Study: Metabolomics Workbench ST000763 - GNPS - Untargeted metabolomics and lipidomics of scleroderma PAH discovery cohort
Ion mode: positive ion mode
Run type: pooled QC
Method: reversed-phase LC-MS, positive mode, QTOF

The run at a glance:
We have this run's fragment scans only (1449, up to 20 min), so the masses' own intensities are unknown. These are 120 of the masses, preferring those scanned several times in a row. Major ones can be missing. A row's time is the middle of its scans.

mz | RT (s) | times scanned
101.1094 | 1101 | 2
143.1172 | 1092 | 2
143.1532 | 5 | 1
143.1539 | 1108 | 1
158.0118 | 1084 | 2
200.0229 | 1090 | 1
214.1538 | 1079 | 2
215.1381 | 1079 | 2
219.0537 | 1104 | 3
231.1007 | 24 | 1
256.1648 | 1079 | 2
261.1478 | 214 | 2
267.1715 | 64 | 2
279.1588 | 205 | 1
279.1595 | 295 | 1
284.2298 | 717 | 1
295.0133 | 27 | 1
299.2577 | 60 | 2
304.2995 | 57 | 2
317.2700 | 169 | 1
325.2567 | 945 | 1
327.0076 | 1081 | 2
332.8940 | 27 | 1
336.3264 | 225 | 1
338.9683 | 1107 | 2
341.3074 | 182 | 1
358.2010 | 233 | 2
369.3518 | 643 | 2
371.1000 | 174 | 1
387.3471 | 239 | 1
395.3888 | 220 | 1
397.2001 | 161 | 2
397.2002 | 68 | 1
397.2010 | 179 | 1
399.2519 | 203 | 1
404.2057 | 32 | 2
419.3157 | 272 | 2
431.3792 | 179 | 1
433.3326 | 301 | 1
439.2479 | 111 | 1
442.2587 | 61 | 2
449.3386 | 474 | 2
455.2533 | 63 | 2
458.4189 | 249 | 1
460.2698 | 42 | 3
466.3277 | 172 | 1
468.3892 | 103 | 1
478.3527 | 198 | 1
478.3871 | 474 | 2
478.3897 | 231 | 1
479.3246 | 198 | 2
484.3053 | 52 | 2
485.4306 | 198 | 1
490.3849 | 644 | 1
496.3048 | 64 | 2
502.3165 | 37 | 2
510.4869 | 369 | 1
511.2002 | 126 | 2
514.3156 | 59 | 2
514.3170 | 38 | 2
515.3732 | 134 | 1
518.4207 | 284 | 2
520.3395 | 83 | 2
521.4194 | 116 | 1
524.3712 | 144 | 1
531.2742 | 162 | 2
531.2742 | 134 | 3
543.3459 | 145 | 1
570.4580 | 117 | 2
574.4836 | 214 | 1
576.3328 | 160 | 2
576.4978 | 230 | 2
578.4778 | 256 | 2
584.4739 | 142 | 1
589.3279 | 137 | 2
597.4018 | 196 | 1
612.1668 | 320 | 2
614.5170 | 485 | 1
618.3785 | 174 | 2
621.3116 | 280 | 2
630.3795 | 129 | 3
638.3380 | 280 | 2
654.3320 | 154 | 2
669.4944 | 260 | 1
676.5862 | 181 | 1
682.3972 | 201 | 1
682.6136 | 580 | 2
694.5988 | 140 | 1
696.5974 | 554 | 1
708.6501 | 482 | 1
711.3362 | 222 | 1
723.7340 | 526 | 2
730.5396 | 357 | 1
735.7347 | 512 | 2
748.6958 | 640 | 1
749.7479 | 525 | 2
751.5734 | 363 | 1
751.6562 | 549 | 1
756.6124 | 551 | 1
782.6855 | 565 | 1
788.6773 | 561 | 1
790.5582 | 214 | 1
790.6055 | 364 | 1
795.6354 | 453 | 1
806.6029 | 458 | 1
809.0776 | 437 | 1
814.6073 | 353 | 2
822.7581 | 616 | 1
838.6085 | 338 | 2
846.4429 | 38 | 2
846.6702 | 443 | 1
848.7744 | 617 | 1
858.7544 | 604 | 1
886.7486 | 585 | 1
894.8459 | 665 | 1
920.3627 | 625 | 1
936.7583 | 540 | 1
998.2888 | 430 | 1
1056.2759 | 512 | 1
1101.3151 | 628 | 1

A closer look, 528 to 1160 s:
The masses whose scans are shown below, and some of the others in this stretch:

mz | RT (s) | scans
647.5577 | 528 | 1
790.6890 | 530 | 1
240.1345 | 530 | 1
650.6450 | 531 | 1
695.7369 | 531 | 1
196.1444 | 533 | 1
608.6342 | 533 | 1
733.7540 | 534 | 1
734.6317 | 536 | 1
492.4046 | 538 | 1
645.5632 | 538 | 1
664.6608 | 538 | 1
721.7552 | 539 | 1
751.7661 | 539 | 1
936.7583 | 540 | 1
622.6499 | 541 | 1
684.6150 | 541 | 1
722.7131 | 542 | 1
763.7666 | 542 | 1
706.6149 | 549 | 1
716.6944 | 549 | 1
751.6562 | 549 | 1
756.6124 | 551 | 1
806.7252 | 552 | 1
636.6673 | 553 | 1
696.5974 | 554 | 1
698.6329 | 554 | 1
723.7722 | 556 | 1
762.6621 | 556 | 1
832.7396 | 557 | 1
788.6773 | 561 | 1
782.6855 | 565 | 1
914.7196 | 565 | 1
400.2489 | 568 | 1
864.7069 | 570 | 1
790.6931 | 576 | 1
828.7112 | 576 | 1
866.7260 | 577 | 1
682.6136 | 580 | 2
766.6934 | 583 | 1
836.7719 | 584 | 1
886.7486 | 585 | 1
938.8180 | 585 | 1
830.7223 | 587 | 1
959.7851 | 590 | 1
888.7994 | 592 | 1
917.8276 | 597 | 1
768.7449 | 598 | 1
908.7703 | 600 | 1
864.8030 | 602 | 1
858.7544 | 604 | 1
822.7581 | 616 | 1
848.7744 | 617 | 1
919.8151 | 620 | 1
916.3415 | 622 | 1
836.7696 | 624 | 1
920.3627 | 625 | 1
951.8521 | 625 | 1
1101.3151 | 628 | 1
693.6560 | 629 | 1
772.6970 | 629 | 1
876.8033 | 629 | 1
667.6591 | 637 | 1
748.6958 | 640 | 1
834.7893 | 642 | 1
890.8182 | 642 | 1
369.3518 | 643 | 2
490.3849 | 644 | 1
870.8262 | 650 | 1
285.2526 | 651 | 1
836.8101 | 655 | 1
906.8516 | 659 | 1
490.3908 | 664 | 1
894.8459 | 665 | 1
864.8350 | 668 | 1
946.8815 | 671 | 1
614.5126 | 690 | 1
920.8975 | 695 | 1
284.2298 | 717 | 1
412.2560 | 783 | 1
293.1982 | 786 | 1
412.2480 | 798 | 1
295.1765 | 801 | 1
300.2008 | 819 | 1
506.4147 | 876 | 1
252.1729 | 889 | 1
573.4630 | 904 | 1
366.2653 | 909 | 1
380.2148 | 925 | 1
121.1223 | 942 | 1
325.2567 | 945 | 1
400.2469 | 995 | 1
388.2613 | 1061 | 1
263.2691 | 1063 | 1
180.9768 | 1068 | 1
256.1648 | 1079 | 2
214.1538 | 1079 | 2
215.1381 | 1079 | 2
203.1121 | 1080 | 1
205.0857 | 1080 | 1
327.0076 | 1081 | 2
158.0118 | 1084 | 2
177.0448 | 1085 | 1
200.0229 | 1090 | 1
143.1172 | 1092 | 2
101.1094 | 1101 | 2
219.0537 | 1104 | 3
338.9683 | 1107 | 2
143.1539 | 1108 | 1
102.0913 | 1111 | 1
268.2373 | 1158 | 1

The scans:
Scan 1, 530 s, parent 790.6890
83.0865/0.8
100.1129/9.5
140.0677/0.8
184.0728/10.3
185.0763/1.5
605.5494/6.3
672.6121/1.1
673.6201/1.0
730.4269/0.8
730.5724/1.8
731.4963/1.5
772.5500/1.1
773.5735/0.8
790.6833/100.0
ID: Fragments with one fitting formula: 100.1129 C6H14N+, 83.0865 C6H11+.

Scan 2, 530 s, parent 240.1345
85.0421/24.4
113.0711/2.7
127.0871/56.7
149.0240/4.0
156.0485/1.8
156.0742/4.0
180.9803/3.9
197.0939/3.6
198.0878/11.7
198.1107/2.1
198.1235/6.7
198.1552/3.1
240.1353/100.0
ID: Losses from the precursor: C2H2O to 198.1235, C3H6 to 198.0878.

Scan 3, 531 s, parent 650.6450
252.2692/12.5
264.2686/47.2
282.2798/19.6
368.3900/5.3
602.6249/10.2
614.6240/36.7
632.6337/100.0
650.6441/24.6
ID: Level 3: Cer 18:1;O2/24:0 | C42H83NO3 | [M+H]+. Double-bond positions are not determined.
Peak formulas, by exact mass: 650.6441 precursor; 632.6337 C42H82NO2+ (loss of H2O); 614.6240 C42H80NO+ (loss of 2 H2O); 602.6249 C41H80NO+ (loss of CH4O2); 368.3900 C24H50NO+; 282.2798 C18H36NO+; 264.2686 C18H34N+; 252.2692 C17H34N+

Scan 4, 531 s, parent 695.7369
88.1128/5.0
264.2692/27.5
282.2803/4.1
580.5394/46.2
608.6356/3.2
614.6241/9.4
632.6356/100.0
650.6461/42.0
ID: Likely inorganic or metal-containing ion. Estimated probability 0.80.

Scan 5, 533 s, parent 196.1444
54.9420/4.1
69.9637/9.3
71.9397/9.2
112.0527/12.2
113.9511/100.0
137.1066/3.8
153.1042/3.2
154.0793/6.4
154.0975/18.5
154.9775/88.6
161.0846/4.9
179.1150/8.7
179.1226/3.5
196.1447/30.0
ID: Best ion formula, uncertain: C10H18N3O+. This ion alone may not settle the call. Some main peaks are unassigned, so the spectrum may be mixed.

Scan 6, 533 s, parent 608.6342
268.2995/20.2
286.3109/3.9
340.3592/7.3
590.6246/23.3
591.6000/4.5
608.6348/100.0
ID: Likely formula C40H81NO2 ([M+H]+, ion C40H82NO2+). Estimated probability 1.00.
Peak formulas, by exact mass: 608.6348 precursor; 590.6246 C40H80NO+ (loss of H2O); 340.3592 C22H46NO+; 286.3109 C18H40NO+; 268.2995 C18H38N+

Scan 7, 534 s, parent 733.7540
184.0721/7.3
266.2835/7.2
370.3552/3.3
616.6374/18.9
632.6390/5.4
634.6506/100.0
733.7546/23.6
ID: Formula candidates: C48H97N2O2+, score 0.46.

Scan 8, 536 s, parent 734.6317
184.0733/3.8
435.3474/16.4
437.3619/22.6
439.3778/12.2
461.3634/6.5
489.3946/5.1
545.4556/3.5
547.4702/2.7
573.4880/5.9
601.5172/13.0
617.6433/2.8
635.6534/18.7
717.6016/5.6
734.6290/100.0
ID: Lipid: TG 42:3 (C45H80O6, [M+NH4]+). Sum composition; the individual chains are not resolved.
Peak formulas, by exact mass: 734.6290 precursor; 717.6016 C45H81O6+ (loss of NH3); 601.5172 C39H69O4+; 573.4880 C37H65O4+; 547.4702 C35H63O4+; 545.4556 C35H61O4+; 489.3946 C31H53O4+; 461.3634 C29H49O4+; 439.3778 C27H51O4+; 437.3619 C27H49O4+; 435.3474 C27H47O4+

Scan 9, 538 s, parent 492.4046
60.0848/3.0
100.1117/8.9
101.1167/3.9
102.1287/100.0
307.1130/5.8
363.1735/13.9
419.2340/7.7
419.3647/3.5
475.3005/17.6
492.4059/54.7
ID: Formula candidates: C30H54NO4+, score 0.22. Fragments with one fitting formula: 102.1287 C6H16N+, 100.1117 C6H14N+.

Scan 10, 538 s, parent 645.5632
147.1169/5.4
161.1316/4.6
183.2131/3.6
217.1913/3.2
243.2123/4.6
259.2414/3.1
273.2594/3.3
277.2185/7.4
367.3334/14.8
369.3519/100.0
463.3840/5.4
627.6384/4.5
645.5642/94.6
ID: Tentatively the lipid CE 18:4 (C45H72O2, [M+H]+). Estimated probability 0.59.
Peak formulas, by exact mass: 645.5642 precursor; 369.3519 C27H45+; 277.2185 C18H29O2+; 243.2123 C18H27+; 161.1316 C12H17+; 147.1169 C11H15+

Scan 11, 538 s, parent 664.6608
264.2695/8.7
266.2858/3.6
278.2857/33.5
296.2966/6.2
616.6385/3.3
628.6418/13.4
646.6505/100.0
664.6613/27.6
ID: Ion formula C43H86NO3+; adduct and structure open. Estimated probability 1.00. Likely class: Sphingolipids.
Peak formulas, by exact mass: 664.6613 precursor; 646.6505 C43H84NO2+ (loss of H2O); 628.6418 C43H82NO+ (loss of 2 H2O); 296.2966 C19H38NO+; 278.2857 C19H36N+; 264.2695 C18H34N+

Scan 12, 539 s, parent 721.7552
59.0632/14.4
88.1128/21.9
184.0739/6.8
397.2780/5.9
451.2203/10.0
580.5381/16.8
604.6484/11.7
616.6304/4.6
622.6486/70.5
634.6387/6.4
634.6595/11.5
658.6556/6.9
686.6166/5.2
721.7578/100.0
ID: Formula candidates: C47H97N2O2+, score 0.18. Fragments with one fitting formula: 88.1128 C5H14N+.

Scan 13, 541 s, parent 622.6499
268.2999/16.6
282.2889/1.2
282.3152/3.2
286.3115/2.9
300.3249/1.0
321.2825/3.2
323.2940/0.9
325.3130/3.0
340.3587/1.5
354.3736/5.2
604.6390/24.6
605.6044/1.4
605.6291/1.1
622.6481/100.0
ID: Ion formula C41H84NO2+; adduct and structure open. Estimated probability 0.99.
Peak formulas, by exact mass: 622.6481 precursor; 604.6390 C41H82NO+ (loss of H2O); 354.3736 C23H48NO+; 340.3587 C22H46NO+; 286.3115 C18H40NO+; 282.3152 C19H40N+; 268.2999 C18H38N+

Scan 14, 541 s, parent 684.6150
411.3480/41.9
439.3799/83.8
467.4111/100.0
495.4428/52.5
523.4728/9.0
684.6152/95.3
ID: [M+NH4]+ of TG 38:0, C41H78O6 (rule-based lipid annotation). Only the total of carbons and double bonds is known.
Peak formulas, by exact mass: 684.6152 precursor; 523.4728 C33H63O4+; 495.4428 C31H59O4+; 467.4111 C29H55O4+; 439.3799 C27H51O4+; 411.3480 C25H47O4+

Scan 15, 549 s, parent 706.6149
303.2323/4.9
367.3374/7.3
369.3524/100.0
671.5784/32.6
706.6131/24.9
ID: [M+NH4]+ of CE 20:4;O, C47H76O3. Estimated probability 0.99.
Peak formulas, by exact mass: 706.6131 precursor; 671.5784 C47H75O2+ (loss of H2O + NH3); 369.3524 C27H45+; 367.3374 C27H43+; 303.2323 C20H31O2+

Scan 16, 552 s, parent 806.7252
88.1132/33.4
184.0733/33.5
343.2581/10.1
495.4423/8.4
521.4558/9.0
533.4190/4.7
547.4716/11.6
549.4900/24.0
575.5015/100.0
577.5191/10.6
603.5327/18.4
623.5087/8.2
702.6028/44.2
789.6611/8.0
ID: Formula only (level 4): ion C50H96NO6+; adduct uncertain.
Peak formulas, by exact mass: 603.5327 C39H71O4+; 577.5191 C37H69O4+; 575.5015 C37H67O4+; 549.4900 C35H65O4+; 547.4716 C35H63O4+; 521.4558 C33H61O4+; 495.4423 C31H59O4+; 88.1132 C5H14N+

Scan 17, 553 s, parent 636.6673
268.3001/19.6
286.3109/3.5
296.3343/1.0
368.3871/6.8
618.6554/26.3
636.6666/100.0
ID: Ion formula C42H86NO2+; adduct and structure open. Estimated probability 1.00.
Peak formulas, by exact mass: 636.6666 precursor; 618.6554 C42H84NO+ (loss of H2O); 368.3871 C24H50NO+; 286.3109 C18H40NO+; 268.3001 C18H38N+

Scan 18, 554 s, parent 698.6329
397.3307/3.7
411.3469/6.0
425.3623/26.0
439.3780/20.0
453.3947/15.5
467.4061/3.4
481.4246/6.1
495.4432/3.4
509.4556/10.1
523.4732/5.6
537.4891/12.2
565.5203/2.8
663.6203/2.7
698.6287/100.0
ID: triacylglycerol; TG 39:0; C42H80O6; [M+NH4]+.
Peak formulas, by exact mass: 698.6287 precursor; 565.5203 C36H69O4+; 537.4891 C34H65O4+; 523.4732 C33H63O4+; 509.4556 C32H61O4+; 495.4432 C31H59O4+; 481.4246 C30H57O4+; 453.3947 C28H53O4+; 439.3780 C27H51O4+; 425.3623 C26H49O4+; 411.3469 C25H47O4+; 397.3307 C24H45O4+

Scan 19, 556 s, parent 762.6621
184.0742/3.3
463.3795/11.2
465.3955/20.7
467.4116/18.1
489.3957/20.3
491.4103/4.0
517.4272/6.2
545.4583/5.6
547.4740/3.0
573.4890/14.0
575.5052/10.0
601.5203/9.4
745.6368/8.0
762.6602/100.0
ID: Lipid: TG 44:3 (C47H84O6, [M+NH4]+). Sum composition; the individual chains are not resolved.
Peak formulas, by exact mass: 762.6602 precursor; 745.6368 C47H85O6+ (loss of NH3); 601.5203 C39H69O4+; 575.5052 C37H67O4+; 573.4890 C37H65O4+; 547.4740 C35H63O4+; 545.4583 C35H61O4+; 517.4272 C33H57O4+; 491.4103 C31H55O4+; 489.3957 C31H53O4+; 467.4116 C29H55O4+; 465.3955 C29H53O4+; 463.3795 C29H51O4+

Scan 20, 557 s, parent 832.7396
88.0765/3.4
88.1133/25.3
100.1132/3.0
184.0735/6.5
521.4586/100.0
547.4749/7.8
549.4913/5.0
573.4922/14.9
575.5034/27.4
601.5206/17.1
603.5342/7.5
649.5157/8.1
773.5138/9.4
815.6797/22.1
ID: Ion formula C52H98NO6+; adduct and structure open. Estimated probability 0.97.
Peak formulas, by exact mass: 603.5342 C39H71O4+; 601.5206 C39H69O4+; 575.5034 C37H67O4+; 573.4922 C37H65O4+; 549.4913 C35H65O4+; 547.4749 C35H63O4+; 521.4586 C33H61O4+

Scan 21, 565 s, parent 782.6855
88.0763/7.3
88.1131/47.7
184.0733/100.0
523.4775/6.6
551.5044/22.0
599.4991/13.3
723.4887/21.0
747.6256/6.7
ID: Fragments with one fitting formula: 88.1131 C5H14N+, 88.0763 C4H10NO+.

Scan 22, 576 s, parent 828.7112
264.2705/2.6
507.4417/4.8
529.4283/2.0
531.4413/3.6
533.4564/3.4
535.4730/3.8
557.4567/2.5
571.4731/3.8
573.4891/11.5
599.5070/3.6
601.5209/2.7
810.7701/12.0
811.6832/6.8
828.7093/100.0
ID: Best ion formula, uncertain: C52H94NO6+. Estimated probability 0.87.
Peak formulas, by exact mass: 828.7093 precursor; 811.6832 C52H91O6+ (loss of NH3); 601.5209 C39H69O4+; 599.5070 C39H67O4+; 573.4891 C37H65O4+; 571.4731 C37H63O4+; 557.4567 C36H61O4+; 535.4730 C34H63O4+; 533.4564 C34H61O4+; 531.4413 C34H59O4+; 529.4283 C34H57O4+; 507.4417 C32H59O4+; 264.2705 C18H34N+

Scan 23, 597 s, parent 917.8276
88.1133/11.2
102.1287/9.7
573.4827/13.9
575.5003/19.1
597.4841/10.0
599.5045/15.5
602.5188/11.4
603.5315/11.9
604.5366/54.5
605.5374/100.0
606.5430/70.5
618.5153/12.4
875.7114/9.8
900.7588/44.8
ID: Best ion formula, uncertain: C57H109N2O6+. This ion alone may not settle the call. Estimated probability 0.52.
Peak formulas, by exact mass: 606.5430 C38H72NO4+; 605.5374 C38H71NO4+•; 602.5188 C38H68NO4+; 597.4841 C34H65N2O6+; 573.4827 C32H65N2O6+; 102.1287 C6H16N+; 88.1133 C5H14N+

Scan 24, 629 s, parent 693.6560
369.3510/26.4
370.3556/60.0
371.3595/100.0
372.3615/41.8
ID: Best ion formula, uncertain: C48H85O2+. Some main peaks are unassigned, so the spectrum may be mixed.

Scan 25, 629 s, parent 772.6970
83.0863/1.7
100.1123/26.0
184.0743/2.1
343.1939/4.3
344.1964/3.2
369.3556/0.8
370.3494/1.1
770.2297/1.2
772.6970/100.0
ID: Fragments with one fitting formula: 100.1123 C6H14N+, 83.0863 C6H11+.

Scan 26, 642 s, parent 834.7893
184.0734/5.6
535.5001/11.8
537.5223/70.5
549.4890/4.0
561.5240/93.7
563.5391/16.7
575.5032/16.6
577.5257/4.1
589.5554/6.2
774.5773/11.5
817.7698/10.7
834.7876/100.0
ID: Likely formula C53H100O5 ([M+NH4]+, ion C53H104NO5+). Estimated probability 1.00.
Peak formulas, by exact mass: 834.7876 precursor; 817.7698 C53H101O5+ (loss of NH3); 589.5554 C39H73O3+; 563.5391 C37H71O3+; 561.5240 C37H69O3+; 549.4890 C35H65O4+; 537.5223 C35H69O3+

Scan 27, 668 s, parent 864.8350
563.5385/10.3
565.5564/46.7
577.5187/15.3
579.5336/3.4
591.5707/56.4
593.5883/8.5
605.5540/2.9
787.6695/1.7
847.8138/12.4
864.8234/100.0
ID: Best ion formula, uncertain: C55H110NO5+.
Peak formulas, by exact mass: 847.8138 C55H107O5+ (loss of NH3); 593.5883 C39H77O3+; 591.5707 C39H75O3+; 579.5336 C37H71O4+; 565.5564 C37H73O3+; 563.5385 C37H71O3+

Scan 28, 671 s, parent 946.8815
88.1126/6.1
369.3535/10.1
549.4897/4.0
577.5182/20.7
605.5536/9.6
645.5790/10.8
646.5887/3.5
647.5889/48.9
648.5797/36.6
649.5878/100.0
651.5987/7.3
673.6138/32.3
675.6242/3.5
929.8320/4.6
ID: Ion formula C60H116NO6+; adduct and structure open. A better scan would help confirm this.

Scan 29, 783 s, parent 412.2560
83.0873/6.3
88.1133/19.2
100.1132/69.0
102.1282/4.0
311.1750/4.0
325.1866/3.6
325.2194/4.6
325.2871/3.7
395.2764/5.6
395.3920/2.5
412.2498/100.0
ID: Fragments with one fitting formula: 102.1282 C6H16N+, 100.1132 C6H14N+.

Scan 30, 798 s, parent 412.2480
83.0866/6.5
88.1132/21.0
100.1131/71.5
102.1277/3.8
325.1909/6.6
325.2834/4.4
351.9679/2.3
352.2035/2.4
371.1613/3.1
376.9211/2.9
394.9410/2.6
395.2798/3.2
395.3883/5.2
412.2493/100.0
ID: Formula candidates: C18H39NO7P+, score 0.11. Fragments with one fitting formula: 102.1277 C6H16N+, 100.1131 C6H14N+, 88.1132 C5H14N+, 83.0866 C6H11+.

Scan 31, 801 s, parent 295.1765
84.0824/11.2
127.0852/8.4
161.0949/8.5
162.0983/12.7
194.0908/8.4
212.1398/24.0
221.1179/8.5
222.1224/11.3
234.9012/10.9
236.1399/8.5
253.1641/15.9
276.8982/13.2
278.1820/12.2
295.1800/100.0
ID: Not annotated.

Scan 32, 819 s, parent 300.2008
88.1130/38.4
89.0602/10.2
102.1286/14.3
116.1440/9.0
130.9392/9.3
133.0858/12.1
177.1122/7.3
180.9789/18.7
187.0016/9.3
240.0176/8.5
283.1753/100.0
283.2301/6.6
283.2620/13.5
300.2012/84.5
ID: Best ion formula, uncertain: C12H30NO7+. This spectrum alone may not be enough to confirm it. Estimated probability 0.52.
Peak formulas, by exact mass: 300.2012 precursor; 283.1753 C12H27O7+ (loss of NH3); 133.0858 C6H13O3+; 89.0602 C4H9O2+

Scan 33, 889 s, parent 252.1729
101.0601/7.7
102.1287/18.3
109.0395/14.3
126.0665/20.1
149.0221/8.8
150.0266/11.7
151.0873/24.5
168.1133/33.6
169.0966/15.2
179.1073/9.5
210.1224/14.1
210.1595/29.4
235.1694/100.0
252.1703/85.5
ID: Fragments with one fitting formula: 102.1287 C6H16N+.

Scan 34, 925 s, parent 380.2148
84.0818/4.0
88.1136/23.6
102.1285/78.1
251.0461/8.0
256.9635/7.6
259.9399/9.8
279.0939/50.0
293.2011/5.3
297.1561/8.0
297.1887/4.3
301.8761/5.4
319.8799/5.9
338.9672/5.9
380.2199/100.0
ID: Fragments with one fitting formula: 102.1285 C6H16N+, 84.0818 C5H10N+.

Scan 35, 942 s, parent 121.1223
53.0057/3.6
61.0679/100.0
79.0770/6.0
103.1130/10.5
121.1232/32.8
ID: Best ion formula, uncertain: C6H17O2+. Some main peaks are unassigned, so the spectrum may be mixed.

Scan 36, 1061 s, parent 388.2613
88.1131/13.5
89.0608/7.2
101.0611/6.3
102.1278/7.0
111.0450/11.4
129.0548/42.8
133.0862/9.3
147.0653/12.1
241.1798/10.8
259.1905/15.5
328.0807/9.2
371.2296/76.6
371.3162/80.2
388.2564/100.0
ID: Fragments with one fitting formula: 111.0450 C6H7O2+, 102.1278 C6H16N+, 89.0608 C4H9O2+, 88.1131 C5H14N+.

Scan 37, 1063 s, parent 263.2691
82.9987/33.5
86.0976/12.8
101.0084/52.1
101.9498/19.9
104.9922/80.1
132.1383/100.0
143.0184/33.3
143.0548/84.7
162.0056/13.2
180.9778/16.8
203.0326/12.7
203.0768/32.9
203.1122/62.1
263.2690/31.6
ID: Possibly a dimer of the ion at 132.1383. Fragments with one fitting formula: 132.1383 C7H18NO+.

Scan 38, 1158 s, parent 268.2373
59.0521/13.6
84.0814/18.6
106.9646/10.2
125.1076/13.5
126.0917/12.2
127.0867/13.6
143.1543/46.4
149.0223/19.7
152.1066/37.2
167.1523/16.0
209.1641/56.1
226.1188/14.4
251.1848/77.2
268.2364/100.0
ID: Losses from the precursor: C3H9N to 209.1641. Fragments with one fitting formula: 143.1543 C8H19N2+, 125.1076 C7H13N2+, 84.0814 C5H10N+. Commonly read as 84.0814 (lysine or pipecolate immonium), though other structures fit.

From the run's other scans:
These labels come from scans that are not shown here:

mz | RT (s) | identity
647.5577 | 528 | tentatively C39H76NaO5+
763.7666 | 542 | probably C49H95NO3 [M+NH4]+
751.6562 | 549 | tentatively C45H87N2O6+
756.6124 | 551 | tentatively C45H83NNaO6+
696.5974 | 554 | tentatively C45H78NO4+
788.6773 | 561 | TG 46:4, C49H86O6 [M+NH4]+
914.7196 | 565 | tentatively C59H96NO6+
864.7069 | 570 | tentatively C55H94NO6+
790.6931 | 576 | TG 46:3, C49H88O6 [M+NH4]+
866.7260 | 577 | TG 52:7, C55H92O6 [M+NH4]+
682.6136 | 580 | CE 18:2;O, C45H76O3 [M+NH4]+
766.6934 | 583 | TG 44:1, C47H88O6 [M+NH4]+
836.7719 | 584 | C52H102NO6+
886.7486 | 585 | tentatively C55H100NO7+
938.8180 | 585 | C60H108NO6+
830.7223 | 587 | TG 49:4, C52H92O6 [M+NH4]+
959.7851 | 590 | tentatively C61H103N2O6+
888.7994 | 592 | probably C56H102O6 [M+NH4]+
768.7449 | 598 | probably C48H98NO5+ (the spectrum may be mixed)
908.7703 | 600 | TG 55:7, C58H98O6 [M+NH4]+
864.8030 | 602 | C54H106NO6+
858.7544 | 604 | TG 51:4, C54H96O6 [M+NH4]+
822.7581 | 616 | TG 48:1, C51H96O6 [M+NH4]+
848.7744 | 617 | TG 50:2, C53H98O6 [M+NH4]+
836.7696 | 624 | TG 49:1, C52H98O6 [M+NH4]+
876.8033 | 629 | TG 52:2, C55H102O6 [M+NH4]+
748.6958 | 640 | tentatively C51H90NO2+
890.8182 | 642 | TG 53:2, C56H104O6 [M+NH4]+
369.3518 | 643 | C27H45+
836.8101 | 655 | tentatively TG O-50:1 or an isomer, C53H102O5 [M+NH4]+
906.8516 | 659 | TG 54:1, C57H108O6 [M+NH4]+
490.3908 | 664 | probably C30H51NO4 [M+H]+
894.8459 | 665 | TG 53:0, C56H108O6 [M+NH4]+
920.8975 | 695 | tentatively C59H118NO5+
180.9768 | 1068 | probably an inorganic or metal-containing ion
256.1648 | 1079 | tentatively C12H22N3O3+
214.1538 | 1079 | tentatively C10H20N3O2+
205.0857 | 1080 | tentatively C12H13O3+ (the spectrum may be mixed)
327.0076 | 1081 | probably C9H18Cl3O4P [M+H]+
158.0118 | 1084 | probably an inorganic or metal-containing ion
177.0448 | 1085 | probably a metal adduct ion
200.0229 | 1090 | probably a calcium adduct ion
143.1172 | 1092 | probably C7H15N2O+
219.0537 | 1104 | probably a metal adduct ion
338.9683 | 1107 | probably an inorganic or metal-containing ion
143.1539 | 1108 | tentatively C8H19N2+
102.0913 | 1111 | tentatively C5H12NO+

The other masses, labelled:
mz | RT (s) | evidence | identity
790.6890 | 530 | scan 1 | unknown
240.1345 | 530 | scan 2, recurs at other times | unknown (perhaps background, or a peak's tail)
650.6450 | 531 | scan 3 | Cer 18:1;O2/24:0, C42H83NO3 [M+H]+
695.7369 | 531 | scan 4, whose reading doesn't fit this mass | unknown
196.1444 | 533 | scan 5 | tentatively C10H18N3O+ (the spectrum may be mixed)
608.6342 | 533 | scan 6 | probably C40H81NO2 [M+H]+
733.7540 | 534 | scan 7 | unknown
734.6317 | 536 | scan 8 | TG 42:3, C45H80O6 [M+NH4]+
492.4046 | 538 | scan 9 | unknown
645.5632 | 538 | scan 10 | tentatively CE 18:4, C45H72O2 [M+H]+
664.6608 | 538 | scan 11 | C43H86NO3+
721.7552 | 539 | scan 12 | unknown
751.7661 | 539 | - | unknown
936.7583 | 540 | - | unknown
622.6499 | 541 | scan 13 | C41H84NO2+
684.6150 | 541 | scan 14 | TG 38:0, C41H78O6 [M+NH4]+
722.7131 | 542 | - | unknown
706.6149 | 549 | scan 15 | CE 20:4;O, C47H76O3 [M+NH4]+
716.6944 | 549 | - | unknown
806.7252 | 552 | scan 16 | C50H96NO6+
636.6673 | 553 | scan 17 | C42H86NO2+
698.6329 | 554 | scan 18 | TG 39:0, C42H80O6 [M+NH4]+
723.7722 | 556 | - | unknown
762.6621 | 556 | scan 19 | TG 44:3, C47H84O6 [M+NH4]+
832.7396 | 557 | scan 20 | C52H98NO6+
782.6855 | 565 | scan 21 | unknown
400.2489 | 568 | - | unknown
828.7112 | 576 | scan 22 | tentatively C52H94NO6+
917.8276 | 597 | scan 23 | tentatively C57H109N2O6+
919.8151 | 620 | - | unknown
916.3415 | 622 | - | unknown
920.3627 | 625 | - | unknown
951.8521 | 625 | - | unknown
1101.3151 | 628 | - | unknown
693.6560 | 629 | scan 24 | tentatively C48H85O2+ (the spectrum may be mixed)
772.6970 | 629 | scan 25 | unknown
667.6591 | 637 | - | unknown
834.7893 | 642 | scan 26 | probably C53H100O5 [M+NH4]+
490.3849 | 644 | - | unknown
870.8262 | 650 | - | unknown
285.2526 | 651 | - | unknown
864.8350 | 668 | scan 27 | tentatively C55H110NO5+
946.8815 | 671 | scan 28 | probably C60H116NO6+
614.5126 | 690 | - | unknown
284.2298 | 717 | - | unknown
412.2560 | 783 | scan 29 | unknown
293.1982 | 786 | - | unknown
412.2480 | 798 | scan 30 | unknown
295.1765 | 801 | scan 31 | unknown
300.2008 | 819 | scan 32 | tentatively C12H30NO7+
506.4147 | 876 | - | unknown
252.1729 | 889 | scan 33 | unknown
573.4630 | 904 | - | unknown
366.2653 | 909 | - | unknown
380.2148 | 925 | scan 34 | unknown
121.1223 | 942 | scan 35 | tentatively C6H17O2+ (the spectrum may be mixed)
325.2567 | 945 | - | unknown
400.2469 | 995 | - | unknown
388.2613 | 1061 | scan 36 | unknown
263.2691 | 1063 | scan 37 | unknown
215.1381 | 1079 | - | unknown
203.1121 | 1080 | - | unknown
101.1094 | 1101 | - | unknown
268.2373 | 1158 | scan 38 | unknown